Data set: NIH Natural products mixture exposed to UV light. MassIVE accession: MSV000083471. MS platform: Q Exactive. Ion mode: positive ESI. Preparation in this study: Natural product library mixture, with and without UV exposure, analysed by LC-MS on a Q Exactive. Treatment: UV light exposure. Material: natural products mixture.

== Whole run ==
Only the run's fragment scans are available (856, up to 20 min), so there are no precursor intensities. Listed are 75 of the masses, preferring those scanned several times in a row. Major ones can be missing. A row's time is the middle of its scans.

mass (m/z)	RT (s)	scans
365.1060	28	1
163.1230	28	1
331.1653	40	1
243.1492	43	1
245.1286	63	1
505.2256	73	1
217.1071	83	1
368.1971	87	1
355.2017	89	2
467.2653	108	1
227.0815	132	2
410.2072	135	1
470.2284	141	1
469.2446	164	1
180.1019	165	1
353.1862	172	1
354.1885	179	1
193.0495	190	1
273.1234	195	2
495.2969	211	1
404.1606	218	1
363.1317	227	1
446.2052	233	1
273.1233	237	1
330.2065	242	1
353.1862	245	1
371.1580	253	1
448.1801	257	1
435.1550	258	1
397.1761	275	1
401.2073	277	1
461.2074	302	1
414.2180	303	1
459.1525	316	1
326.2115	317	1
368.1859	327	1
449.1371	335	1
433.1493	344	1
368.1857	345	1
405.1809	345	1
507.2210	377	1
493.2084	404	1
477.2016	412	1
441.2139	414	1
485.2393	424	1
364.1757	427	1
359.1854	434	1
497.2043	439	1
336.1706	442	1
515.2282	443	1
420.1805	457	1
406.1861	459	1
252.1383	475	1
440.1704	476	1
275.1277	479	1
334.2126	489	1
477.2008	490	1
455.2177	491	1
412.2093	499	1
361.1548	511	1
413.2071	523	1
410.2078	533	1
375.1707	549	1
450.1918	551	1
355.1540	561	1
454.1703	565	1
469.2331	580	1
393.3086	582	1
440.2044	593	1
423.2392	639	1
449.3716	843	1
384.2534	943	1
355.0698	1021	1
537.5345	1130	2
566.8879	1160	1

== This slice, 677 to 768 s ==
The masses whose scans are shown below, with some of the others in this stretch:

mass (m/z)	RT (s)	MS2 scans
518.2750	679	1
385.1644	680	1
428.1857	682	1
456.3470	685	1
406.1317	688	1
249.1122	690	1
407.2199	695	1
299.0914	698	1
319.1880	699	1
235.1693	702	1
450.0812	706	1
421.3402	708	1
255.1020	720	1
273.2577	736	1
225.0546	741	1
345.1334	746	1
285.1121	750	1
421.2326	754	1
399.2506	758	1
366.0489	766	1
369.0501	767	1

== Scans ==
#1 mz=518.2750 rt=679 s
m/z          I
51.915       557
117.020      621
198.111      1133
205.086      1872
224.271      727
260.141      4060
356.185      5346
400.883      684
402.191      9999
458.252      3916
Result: Best ion formula, uncertain: C28H40NO8+.
Possible structures for C28H39NO8 [M+H]+ (probability): COCC1OC(=O)C(=CN(C)C(C)(C)C)C2=C(O)C(=O)C3=C(C(OC(C)=O)CC4(C)C(O)CCC34)C21C 0.16; something else 0.84
Peak formulas, by exact mass: m/z 402.191 C22H28NO6+; m/z 356.185 C21H26NO4+; m/z 260.141 C16H20O3+•; m/z 205.086 C12H13O3+

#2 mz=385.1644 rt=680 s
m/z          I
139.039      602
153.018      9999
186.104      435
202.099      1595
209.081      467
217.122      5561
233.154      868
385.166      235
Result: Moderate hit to 2-[3,4-dimethoxy-2-(3-methylbut-2-enyl)phenyl]-5,7-dihydroxy-2,3-dihydrochromen-4-one, COc1ccc(C2CC(=O)c3c(O)cc(O)cc3O2)c(CC=C(C)C)c1OC; C22H24O6 as [M+H]+. The formula is firmer than the structure. (Flavonoids).
Peak formulas, by exact mass: m/z 385.166 precursor; m/z 233.154 C15H21O2+; m/z 217.122 C14H17O2+; m/z 209.081 C11H13O4+; m/z 202.099 C13H14O2+•; m/z 153.018 C7H5O4+; m/z 139.039 C7H7O3+

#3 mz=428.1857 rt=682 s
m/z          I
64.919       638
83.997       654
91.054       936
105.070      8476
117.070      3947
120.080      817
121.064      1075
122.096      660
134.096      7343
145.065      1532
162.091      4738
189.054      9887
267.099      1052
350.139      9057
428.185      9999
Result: Likely formula C27H25NO4 ([M+H]+, ion C27H26NO4+). Likely class: Coumarins and derivatives.
Possible structures for C27H25NO4 [M+H]+ (probability): Cc1c(Cc2ccccc2)c(=O)oc2cc(OCC(=O)NCCc3ccccc3)ccc12 (in silico) 0.23; something else 0.77
Peak formulas, by exact mass: m/z 428.185 precursor; m/z 350.139 C21H20NO4+ loss of C6H6; m/z 189.054 C11H9O3+; m/z 162.091 C10H12NO+; m/z 145.065 C10H9O+; m/z 134.096 C9H12N+; m/z 122.096 C8H12N+; m/z 121.064 C8H9O+; m/z 120.080 C8H10N+; m/z 117.070 C9H9+; m/z 105.070 C8H9+; m/z 91.054 C7H7+

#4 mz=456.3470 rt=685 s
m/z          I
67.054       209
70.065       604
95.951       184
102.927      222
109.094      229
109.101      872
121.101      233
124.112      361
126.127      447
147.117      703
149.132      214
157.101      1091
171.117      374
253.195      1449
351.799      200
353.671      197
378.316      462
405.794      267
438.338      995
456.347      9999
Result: Tentatively O-Acetylsolasodine, CC(=O)OC1CCC2(C)C(=CCC3C2CCC2(C)C3CC3OC4(CCC(C)CN4)C(C)C32)C1 or a related isomer (C29H45NO3, [M+H]+). Likely class: Steroids and steroid derivatives.
Possible structures for C29H45NO3 [M+H]+ (probability): O-Acetylsolasodine, CC(=O)OC1CCC2(C)C(=CCC3C2CCC2(C)C3CC3OC4(CCC(C)CN4)C(C)C32)C1 0.44; N-Acetylsolasodine, CC(=O)N1CC(C)CCC12OC1CC3C4CC=C5CC(O)CCC5(C)C4CCC3(C)C1C2C 0.08; CC(=O)NCC(C)CCC1=C(C)C2C(CC3C4CC=C5CC(O)CCC5(C)C4CCC32C)O1 0.04; something else 0.44
Peak formulas, by exact mass: m/z 456.347 precursor; m/z 378.316 C27H40N+ loss of C2H6O3; m/z 253.195 C19H25+; m/z 171.117 C13H15+; m/z 157.101 C12H13+; m/z 149.132 C11H17+; m/z 147.117 C11H15+; m/z 126.127 C8H16N+; m/z 124.112 C8H14N+; m/z 121.101 C9H13+; m/z 109.101 C8H13+; m/z 70.065 C4H8N+; m/z 67.054 C5H7+

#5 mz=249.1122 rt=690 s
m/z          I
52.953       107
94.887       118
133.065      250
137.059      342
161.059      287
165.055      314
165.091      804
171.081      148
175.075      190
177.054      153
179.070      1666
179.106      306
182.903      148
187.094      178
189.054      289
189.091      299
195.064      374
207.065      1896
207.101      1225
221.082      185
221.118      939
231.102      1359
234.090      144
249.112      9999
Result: Likely formula C14H16O4 ([M+H]+, ion C14H17O4+).
Possible structures for C14H16O4 [M+H]+ (probability): Remirol, C=C(C)C1Cc2c(cc(OC)c(C(C)=O)c2O)O1 0.11; C=C(C)C1Cc2c(OC)cc(O)c(C(C)=O)c2O1 0.06; C=C(C)C1Cc2cc(C(C)=O)c(O)c(OC)c2O1 0.03; something else 0.80
Peak formulas, by exact mass: m/z 249.112 precursor; m/z 231.102 C14H15O3+ loss of H2O; m/z 221.118 C13H17O3+ loss of CO; m/z 207.101 C12H15O3+ loss of C2H2O; m/z 207.065 C11H11O4+ loss of C3H6; m/z 195.064 C10H11O4+ loss of C4H6; m/z 189.091 C12H13O2+ loss of C2H4O2; m/z 189.054 C11H9O3+ loss of C3H8O; m/z 179.106 C11H15O2+ loss of C3H2O2; m/z 179.070 C10H11O3+ loss of C4H6O; m/z 177.054 C10H9O3+ loss of C4H8O; m/z 175.075 C11H11O2+ loss of C3H6O2; m/z 171.081 C12H11O+ loss of C2H6O3; m/z 165.091 C10H13O2+ loss of C4H4O2; m/z 165.055 C9H9O3+ loss of C5H8O; m/z 161.059 C10H9O2+ loss of C4H8O2; m/z 137.059 C8H9O2+; m/z 133.065 C9H9O+

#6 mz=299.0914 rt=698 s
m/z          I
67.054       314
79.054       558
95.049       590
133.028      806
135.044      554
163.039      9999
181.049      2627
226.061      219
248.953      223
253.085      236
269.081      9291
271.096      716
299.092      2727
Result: Composition C17H15O5+; not identified further.
Peak formulas, by exact mass: m/z 299.092 precursor; m/z 271.096 C16H15O4+ loss of CO; m/z 269.081 C16H13O4+ loss of CH2O; m/z 181.049 C9H9O4+; m/z 163.039 C9H7O3+; m/z 135.044 C8H7O2+; m/z 133.028 C8H5O2+; m/z 95.049 C6H7O+; m/z 79.054 C6H7+

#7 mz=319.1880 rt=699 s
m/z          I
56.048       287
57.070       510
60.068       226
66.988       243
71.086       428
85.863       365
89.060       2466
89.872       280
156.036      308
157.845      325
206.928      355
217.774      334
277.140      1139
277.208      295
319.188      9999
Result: Mass differences fit C3H6 to 277.140. Low-mass fragments fit 89.060 C4H9O2+, 71.086 C5H11+, 57.070 C4H9+. No confident formula. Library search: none.

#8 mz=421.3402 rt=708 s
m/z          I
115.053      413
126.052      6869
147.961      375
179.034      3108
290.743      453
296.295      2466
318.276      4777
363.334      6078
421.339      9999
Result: [M+Na]+ of C23H46N2O3; probably pendecamaine, CCCCCCCCCCCCCCCC(=O)NCCC[N+](C)(C)CC(=O)[O-] or a near isomer.
Peak formulas, by exact mass: m/z 421.339 precursor; m/z 363.334 C21H44N2NaO+ loss of C2H2O2; m/z 318.276 C19H37NNaO+; m/z 296.295 C19H38NO+; m/z 126.052 C4H9NNaO2+

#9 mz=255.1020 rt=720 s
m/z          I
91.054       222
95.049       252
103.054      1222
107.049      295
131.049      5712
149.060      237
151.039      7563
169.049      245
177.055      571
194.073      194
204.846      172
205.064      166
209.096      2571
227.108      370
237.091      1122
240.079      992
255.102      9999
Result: Likely formula C16H14O3 ([M+H]+, ion C16H15O3+). Likely class: Linear 1,3-diarylpropanoids.
Peak formulas, by exact mass: m/z 255.102 precursor; m/z 240.079 C15H12O3+•; m/z 237.091 C16H13O2+ loss of H2O; m/z 209.096 C15H13O+ loss of CH2O2; m/z 177.055 C10H9O3+ loss of C6H6; m/z 151.039 C8H7O3+; m/z 131.049 C9H7O+; m/z 103.054 C8H7+

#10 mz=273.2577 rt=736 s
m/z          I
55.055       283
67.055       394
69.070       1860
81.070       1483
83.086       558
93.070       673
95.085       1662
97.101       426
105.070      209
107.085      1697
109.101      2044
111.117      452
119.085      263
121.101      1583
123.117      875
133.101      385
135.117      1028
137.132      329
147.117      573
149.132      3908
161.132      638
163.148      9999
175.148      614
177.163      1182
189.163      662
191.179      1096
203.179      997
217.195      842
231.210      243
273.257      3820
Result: Composition C20H33+; not identified further.
Peak formulas, by exact mass: m/z 273.257 precursor; m/z 217.195 C16H25+ loss of C4H8; m/z 203.179 C15H23+ loss of C5H10; m/z 191.179 C14H23+ loss of C6H10; m/z 189.163 C14H21+ loss of C6H12; m/z 177.163 C13H21+ loss of C7H12; m/z 175.148 C13H19+ loss of C7H14; m/z 163.148 C12H19+; m/z 161.132 C12H17+; m/z 149.132 C11H17+; m/z 147.117 C11H15+; m/z 135.117 C10H15+; m/z 123.117 C9H15+; m/z 121.101 C9H13+; m/z 111.117 C8H15+; m/z 109.101 C8H13+; m/z 107.085 C8H11+; m/z 97.101 C7H13+; m/z 95.085 C7H11+; m/z 93.070 C7H9+; m/z 83.086 C6H11+; m/z 81.070 C6H9+; m/z 69.070 C5H9+

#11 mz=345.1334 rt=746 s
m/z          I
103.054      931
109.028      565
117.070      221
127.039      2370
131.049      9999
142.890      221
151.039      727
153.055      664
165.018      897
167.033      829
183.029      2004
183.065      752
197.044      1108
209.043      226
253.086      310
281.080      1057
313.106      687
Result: [M+H]+ of C19H20O6; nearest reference COCOc1cc(O)c(C(=O)C=Cc2ccccc2)c(OCOC)c1, or a close isomer.
Peak formulas, by exact mass: m/z 197.044 C9H9O5+; m/z 183.029 C8H7O5+; m/z 167.033 C8H7O4+; m/z 165.018 C8H5O4+; m/z 153.055 C8H9O3+; m/z 151.039 C8H7O3+; m/z 131.049 C9H7O+; m/z 117.070 C9H9+; m/z 109.028 C6H5O2+; m/z 103.054 C8H7+

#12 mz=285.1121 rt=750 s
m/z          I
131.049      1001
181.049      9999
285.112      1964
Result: Likely formula C17H16O4 ([M+H]+, ion C17H17O4+). Likely class: Flavonoids.
Peak formulas, by exact mass: m/z 285.112 precursor; m/z 181.049 C9H9O4+; m/z 131.049 C9H7O+

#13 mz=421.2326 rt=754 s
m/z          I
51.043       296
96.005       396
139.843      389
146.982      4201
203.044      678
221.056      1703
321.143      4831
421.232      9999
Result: Likely formula C18H39O7P ([M+Na]+, ion C18H39NaO7P+). Likely class: Organic phosphoric acids and derivatives.
Possible structures for C18H39O7P [M+Na]+ (probability): Tri(butoxyethyl)phosphate, CCCCOCCOP(=O)(OCCOCCCC)OCCOCCCC 0.17; something else 0.83
Peak formulas, by exact mass: m/z 421.232 precursor; m/z 321.143 C12H27NaO6P+; m/z 221.056 C6H15NaO5P+; m/z 203.044 C6H13NaO4P+; m/z 146.982 C2H5NaO4P+

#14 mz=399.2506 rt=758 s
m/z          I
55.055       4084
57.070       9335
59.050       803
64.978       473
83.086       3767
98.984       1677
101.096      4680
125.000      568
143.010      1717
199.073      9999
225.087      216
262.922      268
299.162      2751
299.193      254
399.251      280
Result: Elutes with scan 13, and the two masses fit one molecule, C18H39O7P, as [M+Na]+ there and [M+H]+ here. Best structure, with high confidence: Tri(butoxyethyl)phosphate, CCCCOCCOP(=O)(OCCOCCCC)OCCOCCCC (C18H39O7P, [M+H]+). Likely class: Organic phosphoric acids and derivatives.
Possible structures for C18H39O7P [M+H]+ (probability): Tri(butoxyethyl)phosphate, CCCCOCCOP(=O)(OCCOCCCC)OCCOCCCC 0.97; something else 0.03
Peak formulas, by exact mass: m/z 399.251 precursor; m/z 299.162 C12H28O6P+; m/z 199.073 C6H16O5P+; m/z 143.010 C2H8O5P+; m/z 125.000 C2H6O4P+; m/z 101.096 C6H13O+; m/z 98.984 H4O4P+; m/z 83.086 C6H11+; m/z 59.050 C3H7O+; m/z 57.070 C4H9+; m/z 55.055 C4H7+

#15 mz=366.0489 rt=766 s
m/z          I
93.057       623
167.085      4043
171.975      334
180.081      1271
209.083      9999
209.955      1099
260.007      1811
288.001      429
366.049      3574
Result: Formula C20H16BrNO, ion [M+H]+. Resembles N-(4-bromophenyl)-2,2-diphenylacetamide (O=C(Nc1ccc(Br)cc1)C(c1ccccc1)c1ccccc1) but not peak for peak; possibly an isomer. (Benzenoids > Benzene and substituted derivatives).
Peak formulas, by exact mass: m/z 366.049 precursor; m/z 260.007 C13H11BrN+; m/z 209.955 C8H5BrNO+; m/z 209.083 C14H11NO+•; m/z 180.081 C13H10N+; m/z 167.085 C13H11+

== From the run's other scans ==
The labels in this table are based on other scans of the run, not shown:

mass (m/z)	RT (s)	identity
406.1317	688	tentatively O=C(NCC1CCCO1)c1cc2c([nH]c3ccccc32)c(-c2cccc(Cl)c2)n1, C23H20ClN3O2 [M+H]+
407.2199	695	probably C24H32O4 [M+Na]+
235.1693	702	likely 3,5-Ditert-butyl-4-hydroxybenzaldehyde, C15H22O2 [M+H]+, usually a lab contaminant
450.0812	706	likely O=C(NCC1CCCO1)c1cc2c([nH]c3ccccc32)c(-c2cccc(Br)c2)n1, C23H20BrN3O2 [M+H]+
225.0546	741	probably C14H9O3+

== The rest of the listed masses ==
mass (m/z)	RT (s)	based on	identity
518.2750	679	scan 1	tentatively C28H40NO8+
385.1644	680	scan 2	tentatively 2-[3,4-dimethoxy-2-(3-methylbut-2-enyl)phenyl]-5,7-dihydroxy-2,3-dihydrochromen-4-one or an isomer, C22H24O6 [M+H]+
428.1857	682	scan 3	probably C27H25NO4 [M+H]+
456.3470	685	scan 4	tentatively O-Acetylsolasodine or an isomer, C29H45NO3 [M+H]+
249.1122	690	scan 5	probably C14H16O4 [M+H]+
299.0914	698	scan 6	C17H15O5+
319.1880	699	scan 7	unknown
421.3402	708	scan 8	likely pendecamaine or an isomer, C23H46N2O3 [M+Na]+, usually a lab contaminant
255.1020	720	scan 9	probably C16H14O3 [M+H]+
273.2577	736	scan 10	C20H33+
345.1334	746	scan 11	tentatively COCOc1cc(O)c(C(=O)C=Cc2ccccc2)c(OCOC)c1 or an isomer, C19H20O6 [M+H]+
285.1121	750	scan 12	probably C17H16O4 [M+H]+
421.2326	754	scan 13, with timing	probably [M+Na]+ of the molecule that gives 399.2506 (Tri(butoxyethyl)phosphate), usually a lab contaminant
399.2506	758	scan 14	Tri(butoxyethyl)phosphate, C18H39O7P [M+H]+, usually a lab contaminant
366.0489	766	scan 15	tentatively N-(4-bromophenyl)-2,2-diphenylacetamide or an isomer, C20H16BrNO [M+H]+
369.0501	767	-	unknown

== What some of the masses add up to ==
- At 758 s, 2 masses probably come from one molecule, Tri(butoxyethyl)phosphate (C18H39O7P), usually a lab contaminant: 399.2506 [M+H]+ and 421.2326 [M+Na]+.